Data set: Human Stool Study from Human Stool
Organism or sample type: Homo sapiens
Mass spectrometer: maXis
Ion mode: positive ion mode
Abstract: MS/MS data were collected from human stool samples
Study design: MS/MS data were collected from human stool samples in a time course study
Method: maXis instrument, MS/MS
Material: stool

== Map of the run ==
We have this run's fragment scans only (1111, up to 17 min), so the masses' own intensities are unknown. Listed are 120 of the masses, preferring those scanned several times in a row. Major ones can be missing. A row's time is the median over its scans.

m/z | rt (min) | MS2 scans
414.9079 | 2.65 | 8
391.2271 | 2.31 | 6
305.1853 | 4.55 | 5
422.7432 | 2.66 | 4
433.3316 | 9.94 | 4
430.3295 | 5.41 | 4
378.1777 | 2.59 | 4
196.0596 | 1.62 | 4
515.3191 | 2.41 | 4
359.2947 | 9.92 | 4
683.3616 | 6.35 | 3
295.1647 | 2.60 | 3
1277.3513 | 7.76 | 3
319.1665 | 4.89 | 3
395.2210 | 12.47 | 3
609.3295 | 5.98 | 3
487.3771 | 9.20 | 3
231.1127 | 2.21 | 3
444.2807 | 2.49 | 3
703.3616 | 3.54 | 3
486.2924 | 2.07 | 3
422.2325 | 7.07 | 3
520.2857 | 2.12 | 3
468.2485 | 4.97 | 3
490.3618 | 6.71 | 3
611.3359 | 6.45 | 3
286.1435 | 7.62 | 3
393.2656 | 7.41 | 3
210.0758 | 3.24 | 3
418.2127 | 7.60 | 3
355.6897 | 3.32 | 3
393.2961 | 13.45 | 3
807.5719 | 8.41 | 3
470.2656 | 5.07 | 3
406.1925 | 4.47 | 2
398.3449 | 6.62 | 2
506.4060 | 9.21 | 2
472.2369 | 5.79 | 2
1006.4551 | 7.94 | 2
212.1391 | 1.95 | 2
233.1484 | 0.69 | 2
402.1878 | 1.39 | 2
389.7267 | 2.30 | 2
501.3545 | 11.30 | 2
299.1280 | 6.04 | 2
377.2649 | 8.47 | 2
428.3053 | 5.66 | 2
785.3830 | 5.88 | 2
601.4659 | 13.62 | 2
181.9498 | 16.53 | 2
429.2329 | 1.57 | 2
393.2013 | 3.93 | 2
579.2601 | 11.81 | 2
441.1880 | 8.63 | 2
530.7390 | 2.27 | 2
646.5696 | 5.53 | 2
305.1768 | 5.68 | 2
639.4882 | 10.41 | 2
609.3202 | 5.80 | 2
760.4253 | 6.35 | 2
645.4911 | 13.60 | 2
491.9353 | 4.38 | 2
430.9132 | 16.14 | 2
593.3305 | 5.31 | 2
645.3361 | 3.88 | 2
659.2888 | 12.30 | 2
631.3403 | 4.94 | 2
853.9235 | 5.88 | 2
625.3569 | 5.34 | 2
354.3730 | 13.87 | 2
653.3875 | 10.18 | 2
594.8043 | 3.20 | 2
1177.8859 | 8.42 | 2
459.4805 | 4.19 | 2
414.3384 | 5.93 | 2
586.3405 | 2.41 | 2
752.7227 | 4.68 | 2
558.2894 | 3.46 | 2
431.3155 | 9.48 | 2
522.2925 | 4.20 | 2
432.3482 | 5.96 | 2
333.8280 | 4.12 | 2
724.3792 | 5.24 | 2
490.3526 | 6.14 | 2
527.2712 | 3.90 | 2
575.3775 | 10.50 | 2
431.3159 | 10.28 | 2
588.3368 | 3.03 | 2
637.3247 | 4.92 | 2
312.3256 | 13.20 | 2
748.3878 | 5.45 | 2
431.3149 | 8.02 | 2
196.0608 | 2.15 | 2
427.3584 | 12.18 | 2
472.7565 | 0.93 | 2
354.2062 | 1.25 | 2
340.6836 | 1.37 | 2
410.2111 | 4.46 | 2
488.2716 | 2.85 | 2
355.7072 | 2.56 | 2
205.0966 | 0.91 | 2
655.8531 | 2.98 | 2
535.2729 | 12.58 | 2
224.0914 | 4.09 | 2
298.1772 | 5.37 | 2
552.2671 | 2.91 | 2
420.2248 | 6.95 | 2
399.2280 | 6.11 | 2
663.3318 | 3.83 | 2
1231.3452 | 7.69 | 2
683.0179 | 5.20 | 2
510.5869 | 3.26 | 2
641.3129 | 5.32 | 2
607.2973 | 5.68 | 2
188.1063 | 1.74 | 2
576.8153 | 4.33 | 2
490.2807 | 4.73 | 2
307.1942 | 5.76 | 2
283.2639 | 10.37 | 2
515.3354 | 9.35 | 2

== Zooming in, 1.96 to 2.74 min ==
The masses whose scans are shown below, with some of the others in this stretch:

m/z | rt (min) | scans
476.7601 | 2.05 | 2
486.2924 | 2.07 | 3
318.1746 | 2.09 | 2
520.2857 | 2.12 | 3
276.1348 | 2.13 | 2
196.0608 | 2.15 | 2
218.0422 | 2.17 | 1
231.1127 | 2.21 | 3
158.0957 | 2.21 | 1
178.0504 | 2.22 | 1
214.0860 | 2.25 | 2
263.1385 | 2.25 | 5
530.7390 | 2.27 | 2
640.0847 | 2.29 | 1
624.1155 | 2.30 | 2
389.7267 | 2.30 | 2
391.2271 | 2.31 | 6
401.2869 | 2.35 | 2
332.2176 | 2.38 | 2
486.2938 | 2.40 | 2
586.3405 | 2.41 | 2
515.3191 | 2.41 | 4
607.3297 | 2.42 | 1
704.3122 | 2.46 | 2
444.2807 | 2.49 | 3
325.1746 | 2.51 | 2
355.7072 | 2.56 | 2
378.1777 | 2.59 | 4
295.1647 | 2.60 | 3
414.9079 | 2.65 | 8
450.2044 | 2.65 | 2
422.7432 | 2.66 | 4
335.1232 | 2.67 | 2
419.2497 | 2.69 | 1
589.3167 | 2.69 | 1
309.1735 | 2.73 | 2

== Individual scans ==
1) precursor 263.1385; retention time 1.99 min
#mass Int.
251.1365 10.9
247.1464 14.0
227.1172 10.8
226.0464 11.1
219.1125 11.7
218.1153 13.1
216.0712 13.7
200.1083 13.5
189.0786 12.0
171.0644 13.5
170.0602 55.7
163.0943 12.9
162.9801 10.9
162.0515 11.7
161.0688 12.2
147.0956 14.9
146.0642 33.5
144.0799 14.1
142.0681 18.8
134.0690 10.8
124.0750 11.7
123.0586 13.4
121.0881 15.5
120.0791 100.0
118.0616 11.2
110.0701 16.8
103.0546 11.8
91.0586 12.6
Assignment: Tentative composition C14H19N2O3+.
Peak formulas, by exact mass: 103.0546 = C8H7+; 124.0750 = C7H10NO+; 144.0799 = C10H10N+; 161.0688 = C9H9N2O+; 170.0602 = C11H8NO+; 200.1083 = C13H14NO+ loss of CH5NO2; 218.1153 = C13H16NO2+ loss of CH3NO; 219.1125 = C12H15N2O2+ loss of C2H4O; 227.1172 = C14H15N2O+ loss of 2 H2O

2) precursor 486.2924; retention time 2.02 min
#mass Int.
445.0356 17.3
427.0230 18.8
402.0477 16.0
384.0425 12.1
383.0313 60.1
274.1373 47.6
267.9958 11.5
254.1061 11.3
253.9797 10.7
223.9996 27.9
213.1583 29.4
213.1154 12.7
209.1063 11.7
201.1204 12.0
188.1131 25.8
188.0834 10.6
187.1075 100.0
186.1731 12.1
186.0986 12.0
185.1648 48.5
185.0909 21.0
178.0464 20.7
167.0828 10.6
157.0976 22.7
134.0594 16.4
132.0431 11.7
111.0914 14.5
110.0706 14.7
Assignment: C22H40N5O7+; most likely C22H39N5O7 as [M+H]+. No structure assigned. Likely class: Polypeptides. This scan alone may not settle the call.
Peak formulas, by exact mass: 110.0706 = C5H8N3+; 111.0914 = C6H11N2+; 132.0431 = C8H6NO+; 134.0594 = C8H8NO+; 157.0976 = C7H13N2O2+; 167.0828 = C8H11N2O2+; 178.0464 = C4H8N3O5+; 185.0909 = C8H13N2O3+; 185.1648 = C10H21N2O+; 186.0986 = C6H12N5O2+; 187.1075 = C8H15N2O3+; 209.1063 = C14H13N2+; 213.1583 = C11H21N2O2+; 254.1061 = C6H16N5O6+

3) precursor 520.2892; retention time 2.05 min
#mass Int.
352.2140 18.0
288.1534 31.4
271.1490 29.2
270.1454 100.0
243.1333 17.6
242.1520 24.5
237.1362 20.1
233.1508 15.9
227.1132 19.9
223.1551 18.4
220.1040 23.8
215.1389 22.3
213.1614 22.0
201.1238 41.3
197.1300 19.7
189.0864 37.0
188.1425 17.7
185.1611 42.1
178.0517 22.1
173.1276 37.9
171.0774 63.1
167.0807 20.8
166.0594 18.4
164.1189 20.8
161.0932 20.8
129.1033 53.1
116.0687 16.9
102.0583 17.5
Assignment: Low-mass fragments fit 129.1033 C6H13N2O+, 116.0687 C5H10NO2+.

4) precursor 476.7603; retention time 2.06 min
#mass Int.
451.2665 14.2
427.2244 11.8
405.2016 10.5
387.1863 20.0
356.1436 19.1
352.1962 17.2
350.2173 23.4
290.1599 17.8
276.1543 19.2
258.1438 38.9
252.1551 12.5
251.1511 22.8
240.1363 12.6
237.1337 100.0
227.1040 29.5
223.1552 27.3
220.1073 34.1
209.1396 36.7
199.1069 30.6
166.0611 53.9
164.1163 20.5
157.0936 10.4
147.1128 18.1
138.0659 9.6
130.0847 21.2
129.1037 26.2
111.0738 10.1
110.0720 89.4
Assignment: Low-mass fragments fit 129.1037 C6H13N2O+.

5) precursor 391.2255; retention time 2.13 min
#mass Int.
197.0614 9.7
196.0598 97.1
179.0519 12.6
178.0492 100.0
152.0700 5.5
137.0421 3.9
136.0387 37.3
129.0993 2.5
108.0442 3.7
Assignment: Candidate ion formulas, none certain: C18H35N2O5S+, score 0.10.

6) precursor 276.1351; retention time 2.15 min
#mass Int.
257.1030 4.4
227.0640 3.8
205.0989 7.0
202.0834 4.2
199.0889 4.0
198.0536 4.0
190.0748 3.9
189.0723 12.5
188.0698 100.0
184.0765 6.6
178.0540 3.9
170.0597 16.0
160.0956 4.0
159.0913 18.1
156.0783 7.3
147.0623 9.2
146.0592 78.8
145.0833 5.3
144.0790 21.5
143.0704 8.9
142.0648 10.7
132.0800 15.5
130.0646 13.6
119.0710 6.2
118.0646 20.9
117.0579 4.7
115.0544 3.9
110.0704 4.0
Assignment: [M+H]+ of C14H17N3O3; a weak lead is Alanyl-tryptophan, CC(N)C(=O)NC(Cc1c[nH]c2ccccc12)C(=O)O or something close to it. Likely class: Carboxylic acids and derivatives.
Peak formulas, by exact mass: 110.0704 = C5H8N3+; 118.0646 = C8H8N+; 119.0710 = C5H11O3+; 130.0646 = C9H8N+; 132.0800 = C9H10N+; 142.0648 = C10H8N+; 143.0704 = C7H11O3+; 144.0790 = C10H10N+; 146.0592 = C9H8NO+; 159.0913 = C10H11N2+; 170.0597 = C11H8NO+; 184.0765 = C12H10NO+ loss of C2H8N2O2; 188.0698 = C11H10NO2+ loss of C3H8N2O; 198.0536 = C12H8NO2+; 202.0834 = C12H12NO2+ loss of C2H6N2O; 205.0989 = C11H13N2O2+ loss of C3H5NO

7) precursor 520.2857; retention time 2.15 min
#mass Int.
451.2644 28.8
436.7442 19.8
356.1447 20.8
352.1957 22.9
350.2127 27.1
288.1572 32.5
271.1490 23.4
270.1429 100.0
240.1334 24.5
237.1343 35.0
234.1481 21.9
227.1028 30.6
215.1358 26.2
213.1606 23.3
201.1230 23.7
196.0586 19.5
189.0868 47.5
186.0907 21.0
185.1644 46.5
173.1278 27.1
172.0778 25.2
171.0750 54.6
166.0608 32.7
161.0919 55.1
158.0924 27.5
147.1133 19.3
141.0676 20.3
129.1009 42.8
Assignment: Candidate ion formulas, none certain: C23H42N3O10+, score 0.33.

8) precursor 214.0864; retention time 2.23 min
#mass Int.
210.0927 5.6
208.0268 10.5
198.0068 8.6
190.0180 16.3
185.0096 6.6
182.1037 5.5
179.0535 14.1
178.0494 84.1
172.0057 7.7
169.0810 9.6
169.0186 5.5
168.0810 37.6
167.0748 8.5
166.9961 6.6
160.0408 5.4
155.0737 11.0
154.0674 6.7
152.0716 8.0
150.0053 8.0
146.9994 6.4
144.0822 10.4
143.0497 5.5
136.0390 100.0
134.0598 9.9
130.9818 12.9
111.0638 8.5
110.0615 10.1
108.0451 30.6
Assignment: Tentative composition C13H12NO2+. Another ion of the same compound would help confirm this.
Peak formulas, by exact mass: 108.0451 = C6H6NO+; 110.0615 = C6H8NO+; 134.0598 = C8H8NO+ loss of C5H4O; 136.0390 = C7H6NO2+ loss of C6H6; 143.0497 = C10H7O+ loss of C3H5NO; 168.0810 = C12H10N+ loss of CH2O2

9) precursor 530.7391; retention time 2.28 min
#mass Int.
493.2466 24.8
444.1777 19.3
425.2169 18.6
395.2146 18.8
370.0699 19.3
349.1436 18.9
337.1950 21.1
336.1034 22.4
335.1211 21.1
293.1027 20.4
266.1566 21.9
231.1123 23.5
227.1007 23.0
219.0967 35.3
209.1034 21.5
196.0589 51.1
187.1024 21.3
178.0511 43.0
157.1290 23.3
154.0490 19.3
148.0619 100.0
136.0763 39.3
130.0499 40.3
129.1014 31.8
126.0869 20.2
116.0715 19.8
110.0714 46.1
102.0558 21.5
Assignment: Low-mass fragments fit 116.0715 C5H10NO2+, 102.0558 C4H8NO2+.

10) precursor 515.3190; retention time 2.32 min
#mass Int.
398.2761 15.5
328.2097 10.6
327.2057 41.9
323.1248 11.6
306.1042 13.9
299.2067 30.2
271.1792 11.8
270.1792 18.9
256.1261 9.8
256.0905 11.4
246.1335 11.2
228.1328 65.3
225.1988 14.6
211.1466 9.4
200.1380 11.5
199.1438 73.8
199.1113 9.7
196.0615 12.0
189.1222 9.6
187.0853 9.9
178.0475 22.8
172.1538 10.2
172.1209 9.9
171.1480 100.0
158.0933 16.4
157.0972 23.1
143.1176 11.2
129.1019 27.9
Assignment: C23H43N6O7+; most likely C23H42N6O7 as [M+H]+. No structure assigned.
Peak formulas, by exact mass: 129.1019 = C6H13N2O+; 143.1176 = C7H15N2O+; 157.0972 = C7H13N2O2+; 171.1480 = C9H19N2O+; 187.0853 = C11H11N2O+; 189.1222 = C8H17N2O3+; 199.1113 = C14H15O+; 199.1438 = C10H19N2O2+; 200.1380 = C9H18N3O2+; 211.1466 = C16H19+; 228.1328 = C10H18N3O3+; 271.1792 = C17H23N2O+; 299.2067 = C14H27N4O3+; 306.1042 = C9H16N5O7+; 327.2057 = C20H27N2O2+; 398.2761 = C19H36N5O4+
Possible structures for C23H42N6O7 [M+H]+ (probability): CC(NC(=O)C(NC(=O)CNC(=O)C(C)NC(=O)C(NC(=O)C(N)C(C)C)C(C)C)C(C)C)C(=O)O (in silico) (0.17); other (0.83)

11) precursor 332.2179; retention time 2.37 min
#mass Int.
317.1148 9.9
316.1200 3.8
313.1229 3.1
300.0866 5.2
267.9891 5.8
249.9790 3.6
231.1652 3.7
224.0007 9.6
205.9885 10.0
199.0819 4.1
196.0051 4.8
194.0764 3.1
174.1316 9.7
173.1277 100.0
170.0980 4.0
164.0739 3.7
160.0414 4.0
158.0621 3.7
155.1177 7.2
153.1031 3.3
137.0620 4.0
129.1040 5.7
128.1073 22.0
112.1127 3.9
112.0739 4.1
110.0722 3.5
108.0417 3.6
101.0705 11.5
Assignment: C15H30N3O5+; most likely C15H29N3O5 as [M+H]+. No structure assigned. Likely class: Carboxylic acids and derivatives. This scan alone may not settle the call.
Peak formulas, by exact mass: 101.0705 = C4H9N2O+; 112.0739 = C6H10NO+; 128.1073 = C7H14NO+; 155.1177 = C8H15N2O+; 173.1277 = C8H17N2O2+

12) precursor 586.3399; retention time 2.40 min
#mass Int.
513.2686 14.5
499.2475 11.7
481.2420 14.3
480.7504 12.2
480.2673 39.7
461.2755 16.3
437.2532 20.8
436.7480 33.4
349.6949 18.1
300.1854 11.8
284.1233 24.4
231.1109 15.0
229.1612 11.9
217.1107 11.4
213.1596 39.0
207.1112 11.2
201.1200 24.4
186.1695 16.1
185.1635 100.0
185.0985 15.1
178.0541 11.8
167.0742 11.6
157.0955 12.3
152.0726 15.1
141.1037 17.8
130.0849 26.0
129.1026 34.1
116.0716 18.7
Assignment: Low-mass fragments fit 116.0716 C5H10NO2+.

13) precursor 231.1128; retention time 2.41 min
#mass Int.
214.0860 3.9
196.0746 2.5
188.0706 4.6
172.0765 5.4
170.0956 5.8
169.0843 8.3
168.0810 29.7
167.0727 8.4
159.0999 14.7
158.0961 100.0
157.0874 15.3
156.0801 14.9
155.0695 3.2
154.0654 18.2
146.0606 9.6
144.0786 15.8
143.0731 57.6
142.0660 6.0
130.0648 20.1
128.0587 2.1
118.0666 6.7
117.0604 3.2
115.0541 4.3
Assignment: Level 2: Tetrahydroharman-3-carboxylic acid | C13H14N2O2 | [M+H]+ | CC1NC(C(=O)O)Cc2c1[nH]c1ccccc21. (Alkaloids and derivatives > Harmala alkaloids).
Peak formulas, by exact mass: 118.0666 = C8H8N+; 130.0648 = C9H8N+ indolylmethyl (quinolinium); 142.0660 = C10H8N+ loss of C3H7NO2; 146.0606 = C9H8NO+ loss of C4H7NO; 154.0654 = C11H8N+ loss of C2H7NO2; 156.0801 = C11H10N+ loss of C2H5NO2; 158.0961 = C11H12N+ loss of C2H3NO2; 168.0810 = C12H10N+ loss of CH5NO2; 170.0956 = C12H12N+ loss of CH3NO2; 188.0706 = C11H10NO2+ loss of C2H5N; 196.0746 = C13H10NO+ loss of H2O + NH3; 214.0860 = C13H12NO2+ loss of NH3

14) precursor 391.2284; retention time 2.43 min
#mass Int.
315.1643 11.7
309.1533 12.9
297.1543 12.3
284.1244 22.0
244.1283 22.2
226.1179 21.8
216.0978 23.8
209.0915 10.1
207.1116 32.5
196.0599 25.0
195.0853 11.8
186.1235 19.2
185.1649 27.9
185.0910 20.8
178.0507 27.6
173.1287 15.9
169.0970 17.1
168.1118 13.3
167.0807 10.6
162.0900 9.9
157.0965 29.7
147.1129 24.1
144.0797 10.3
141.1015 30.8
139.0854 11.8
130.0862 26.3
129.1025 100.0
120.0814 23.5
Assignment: No annotation.

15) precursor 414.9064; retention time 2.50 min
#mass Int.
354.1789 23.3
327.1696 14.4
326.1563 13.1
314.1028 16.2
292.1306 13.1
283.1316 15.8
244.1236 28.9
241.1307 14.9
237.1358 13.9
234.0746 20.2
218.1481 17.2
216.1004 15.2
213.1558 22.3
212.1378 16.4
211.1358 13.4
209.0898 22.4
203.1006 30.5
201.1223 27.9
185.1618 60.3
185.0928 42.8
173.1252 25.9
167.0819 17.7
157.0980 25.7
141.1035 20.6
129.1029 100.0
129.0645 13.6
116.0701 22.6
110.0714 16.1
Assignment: Low-mass fragments fit 141.1035 C7H13N2O+, 116.0701 C5H10NO2+.

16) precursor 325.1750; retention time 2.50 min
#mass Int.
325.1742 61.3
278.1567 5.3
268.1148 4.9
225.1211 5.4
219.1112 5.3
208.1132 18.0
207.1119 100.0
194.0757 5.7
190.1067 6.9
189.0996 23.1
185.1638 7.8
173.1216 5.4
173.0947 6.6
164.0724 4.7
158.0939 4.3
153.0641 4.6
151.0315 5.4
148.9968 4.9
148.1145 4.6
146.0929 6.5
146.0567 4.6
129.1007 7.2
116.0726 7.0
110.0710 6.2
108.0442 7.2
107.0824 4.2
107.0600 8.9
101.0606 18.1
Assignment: Tentative composition C16H25N2O5+.
Peak formulas, by exact mass: 101.0606 = C5H9O2+; 107.0600 = C6H7N2+; 107.0824 = C3H11N2O2+; 108.0442 = C6H6NO+; 129.1007 = C6H13N2O+; 153.0641 = C7H9N2O2+; 173.0947 = C12H13O+; 185.1638 = C10H21N2O+; 190.1067 = C8H16NO4+; 207.1119 = C11H15N2O2+; 219.1112 = C12H15N2O2+; 225.1211 = C11H17N2O3+; 268.1148 = C13H18NO5+ loss of C3H7N; 325.1742 = C16H25N2O5+ (precursor)

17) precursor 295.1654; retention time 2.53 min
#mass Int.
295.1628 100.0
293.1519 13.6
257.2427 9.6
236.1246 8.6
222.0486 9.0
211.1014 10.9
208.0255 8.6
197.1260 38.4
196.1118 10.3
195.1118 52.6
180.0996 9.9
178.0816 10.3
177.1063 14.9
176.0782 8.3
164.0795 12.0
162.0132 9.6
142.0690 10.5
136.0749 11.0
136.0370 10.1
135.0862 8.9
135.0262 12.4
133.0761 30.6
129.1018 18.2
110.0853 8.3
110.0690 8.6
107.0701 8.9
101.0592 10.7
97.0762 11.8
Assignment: Ion formula C15H23N2O4+; adduct and structure open. This scan alone may not settle the call.
Peak formulas, by exact mass: 97.0762 = C5H9N2+; 101.0592 = C5H9O2+; 107.0701 = C4H11O3+; 129.1018 = C6H13N2O+; 133.0761 = C8H9N2+; 136.0370 = C7H6NO2+; 136.0749 = C8H10NO+; 180.0996 = C10H14NO2+; 195.1118 = C10H15N2O2+; 196.1118 = C14H14N+; 197.1260 = C10H17N2O2+ loss of C5H6O2; 236.1246 = C13H18NO3+ loss of C2H5NO; 295.1628 = C15H23N2O4+ (precursor)

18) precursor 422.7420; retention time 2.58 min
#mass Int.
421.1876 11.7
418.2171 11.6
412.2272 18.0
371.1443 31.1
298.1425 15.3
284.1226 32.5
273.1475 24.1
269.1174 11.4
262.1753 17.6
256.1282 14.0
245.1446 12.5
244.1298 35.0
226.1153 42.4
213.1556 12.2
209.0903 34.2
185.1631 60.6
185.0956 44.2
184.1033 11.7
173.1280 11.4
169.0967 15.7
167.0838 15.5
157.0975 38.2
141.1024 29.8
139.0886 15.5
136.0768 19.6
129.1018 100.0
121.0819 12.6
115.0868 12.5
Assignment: Low-mass fragments fit 115.0868 C5H11N2O+.

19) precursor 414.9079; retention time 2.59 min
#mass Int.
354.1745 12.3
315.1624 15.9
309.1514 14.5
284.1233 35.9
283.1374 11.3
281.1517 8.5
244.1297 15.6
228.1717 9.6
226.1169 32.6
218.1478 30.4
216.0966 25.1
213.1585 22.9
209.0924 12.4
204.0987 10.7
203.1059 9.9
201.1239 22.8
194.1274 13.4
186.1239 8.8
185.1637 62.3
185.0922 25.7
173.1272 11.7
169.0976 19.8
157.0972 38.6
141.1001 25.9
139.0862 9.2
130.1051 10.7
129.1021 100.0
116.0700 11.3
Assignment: Low-mass fragments fit 116.0700 C5H10NO2+.

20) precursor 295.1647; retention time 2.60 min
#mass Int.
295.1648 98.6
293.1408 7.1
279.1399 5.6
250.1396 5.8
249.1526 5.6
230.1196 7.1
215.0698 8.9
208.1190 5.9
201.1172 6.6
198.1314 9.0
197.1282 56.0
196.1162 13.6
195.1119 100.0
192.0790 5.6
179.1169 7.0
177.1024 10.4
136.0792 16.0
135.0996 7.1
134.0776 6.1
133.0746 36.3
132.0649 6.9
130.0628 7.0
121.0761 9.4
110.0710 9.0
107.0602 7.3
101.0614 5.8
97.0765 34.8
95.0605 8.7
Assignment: Ion formula C15H23N2O4+; adduct and structure open. This scan alone may not settle the call.
Peak formulas, by exact mass: 95.0605 = C5H7N2+; 97.0765 = C5H9N2+; 107.0602 = C6H7N2+; 121.0761 = C7H9N2+; 132.0649 = C5H10NO3+; 133.0746 = C8H9N2+; 135.0996 = C6H15O3+; 177.1024 = C10H13N2O+; 179.1169 = C10H15N2O+; 192.0790 = C14H10N+; 195.1119 = C10H15N2O2+; 197.1282 = C10H17N2O2+ loss of C5H6O2; 295.1648 = C15H23N2O4+ (precursor)

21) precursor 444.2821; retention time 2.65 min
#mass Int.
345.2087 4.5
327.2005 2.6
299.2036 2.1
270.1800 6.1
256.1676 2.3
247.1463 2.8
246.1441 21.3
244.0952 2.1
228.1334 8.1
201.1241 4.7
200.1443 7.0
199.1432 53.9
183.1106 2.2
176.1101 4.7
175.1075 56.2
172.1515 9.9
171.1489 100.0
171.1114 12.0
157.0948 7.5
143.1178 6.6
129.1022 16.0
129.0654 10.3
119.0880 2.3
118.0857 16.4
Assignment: C20H38N5O6+; most likely C20H37N5O6 as [M+H]+. No structure assigned.
Peak formulas, by exact mass: 118.0857 = C5H12NO2+; 129.0654 = C5H9N2O2+; 129.1022 = C6H13N2O+; 143.1178 = C7H15N2O+; 171.1114 = C8H15N2O2+; 171.1489 = C9H19N2O+; 175.1075 = C7H15N2O3+; 199.1432 = C10H19N2O2+; 201.1241 = C9H17N2O3+; 228.1334 = C10H18N3O3+; 246.1441 = C10H20N3O4+; 270.1800 = C13H24N3O3+; 345.2087 = C15H29N4O5+ loss of C5H9NO
Possible structures for C20H37N5O6 [M+H]+ (probability): CC(NC(=O)C(NC(=O)C(N)C(C)C)C(C)C)C(=O)NCC(=O)NC(C(=O)O)C(C)C (in silico) (0.19); other (0.81)

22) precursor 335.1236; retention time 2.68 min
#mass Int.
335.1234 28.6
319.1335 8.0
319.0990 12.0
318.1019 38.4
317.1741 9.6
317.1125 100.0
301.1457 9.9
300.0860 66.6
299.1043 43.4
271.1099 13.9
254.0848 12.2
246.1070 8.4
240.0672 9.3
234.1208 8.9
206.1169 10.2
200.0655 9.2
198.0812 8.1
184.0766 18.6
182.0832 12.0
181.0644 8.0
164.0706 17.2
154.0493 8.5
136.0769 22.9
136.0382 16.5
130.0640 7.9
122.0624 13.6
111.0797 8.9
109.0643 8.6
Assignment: Ion formula C16H19N2O6+; adduct and structure open. This scan alone may not settle the call.
Peak formulas, by exact mass: 109.0643 = C7H9O+; 111.0797 = C7H11O+; 130.0640 = C9H8N+; 136.0382 = C7H6NO2+; 136.0769 = C8H10NO+; 154.0493 = C7H8NO3+; 164.0706 = C9H10NO2+; 181.0644 = C13H9O+; 184.0766 = C12H10NO+; 206.1169 = C12H16NO2+; 240.0672 = C14H10NO3+; 271.1099 = C15H15N2O3+ loss of CH2O2 + H2O; 299.1043 = C16H15N2O4+ loss of 2 H2O; 300.0860 = C16H14NO5+ loss of H2O + NH3; 317.1125 = C16H17N2O5+ loss of H2O; 335.1234 = C16H19N2O6+ (precursor)

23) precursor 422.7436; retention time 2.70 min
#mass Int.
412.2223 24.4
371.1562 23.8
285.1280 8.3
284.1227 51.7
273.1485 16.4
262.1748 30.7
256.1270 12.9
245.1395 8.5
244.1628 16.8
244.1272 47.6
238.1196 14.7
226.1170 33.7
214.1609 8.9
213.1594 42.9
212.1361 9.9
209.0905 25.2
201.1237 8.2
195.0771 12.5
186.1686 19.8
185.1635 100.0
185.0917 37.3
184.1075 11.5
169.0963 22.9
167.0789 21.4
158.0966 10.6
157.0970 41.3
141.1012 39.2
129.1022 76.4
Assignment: Unassigned.

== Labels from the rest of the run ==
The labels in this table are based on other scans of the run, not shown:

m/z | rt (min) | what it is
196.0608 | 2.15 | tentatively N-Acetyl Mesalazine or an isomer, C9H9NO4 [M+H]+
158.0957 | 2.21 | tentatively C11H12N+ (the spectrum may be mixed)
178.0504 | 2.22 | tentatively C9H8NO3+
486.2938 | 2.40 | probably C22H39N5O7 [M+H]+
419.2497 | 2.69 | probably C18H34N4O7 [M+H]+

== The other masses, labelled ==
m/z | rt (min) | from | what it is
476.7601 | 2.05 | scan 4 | unknown
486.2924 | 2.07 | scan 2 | probably C22H39N5O7 [M+H]+
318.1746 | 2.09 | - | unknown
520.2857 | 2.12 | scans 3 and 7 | unknown
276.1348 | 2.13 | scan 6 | tentatively Alanyl-tryptophan or an isomer, C14H17N3O3 [M+H]+
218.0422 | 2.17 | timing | probably [M+Na]+ of the molecule that gives 196.0608 (tentatively N-Acetyl Mesalazine or an isomer)
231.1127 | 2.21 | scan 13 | putatively Tetrahydroharman-3-carboxylic acid, C13H14N2O2 [M+H]+
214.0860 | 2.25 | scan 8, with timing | probably [M+H-NH3]+ of the molecule that gives 231.1127 (putatively Tetrahydroharman-3-carboxylic acid)
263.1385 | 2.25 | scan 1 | tentatively C14H19N2O3+
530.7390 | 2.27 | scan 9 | unknown
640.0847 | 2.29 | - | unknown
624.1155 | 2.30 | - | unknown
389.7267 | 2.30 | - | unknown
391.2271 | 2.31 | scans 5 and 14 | unknown
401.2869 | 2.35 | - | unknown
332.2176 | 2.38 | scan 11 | probably C15H29N3O5 [M+H]+
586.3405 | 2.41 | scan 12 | unknown
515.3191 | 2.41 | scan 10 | probably C23H42N6O7 [M+H]+
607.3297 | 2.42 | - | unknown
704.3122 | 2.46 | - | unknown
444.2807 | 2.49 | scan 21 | probably C20H37N5O6 [M+H]+
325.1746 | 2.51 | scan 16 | tentatively C16H25N2O5+
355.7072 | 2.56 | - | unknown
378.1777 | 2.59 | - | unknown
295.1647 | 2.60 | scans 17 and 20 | probably C15H23N2O4+
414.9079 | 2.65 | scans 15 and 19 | unknown
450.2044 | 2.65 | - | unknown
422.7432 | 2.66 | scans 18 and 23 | unknown
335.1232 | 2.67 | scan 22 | probably C16H19N2O6+
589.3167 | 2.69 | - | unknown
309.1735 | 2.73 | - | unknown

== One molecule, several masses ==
- At 2.15 min, 2 masses probably come from one molecule, tentatively N-Acetyl Mesalazine or an isomer (C9H9NO4): 196.0608 [M+H]+ and 218.0422 [M+Na]+.
- At 2.21 min, 2 masses probably come from one molecule, putatively Tetrahydroharman-3-carboxylic acid (C13H14N2O2): 231.1127 [M+H]+ and 214.0860 [M+H-NH3]+.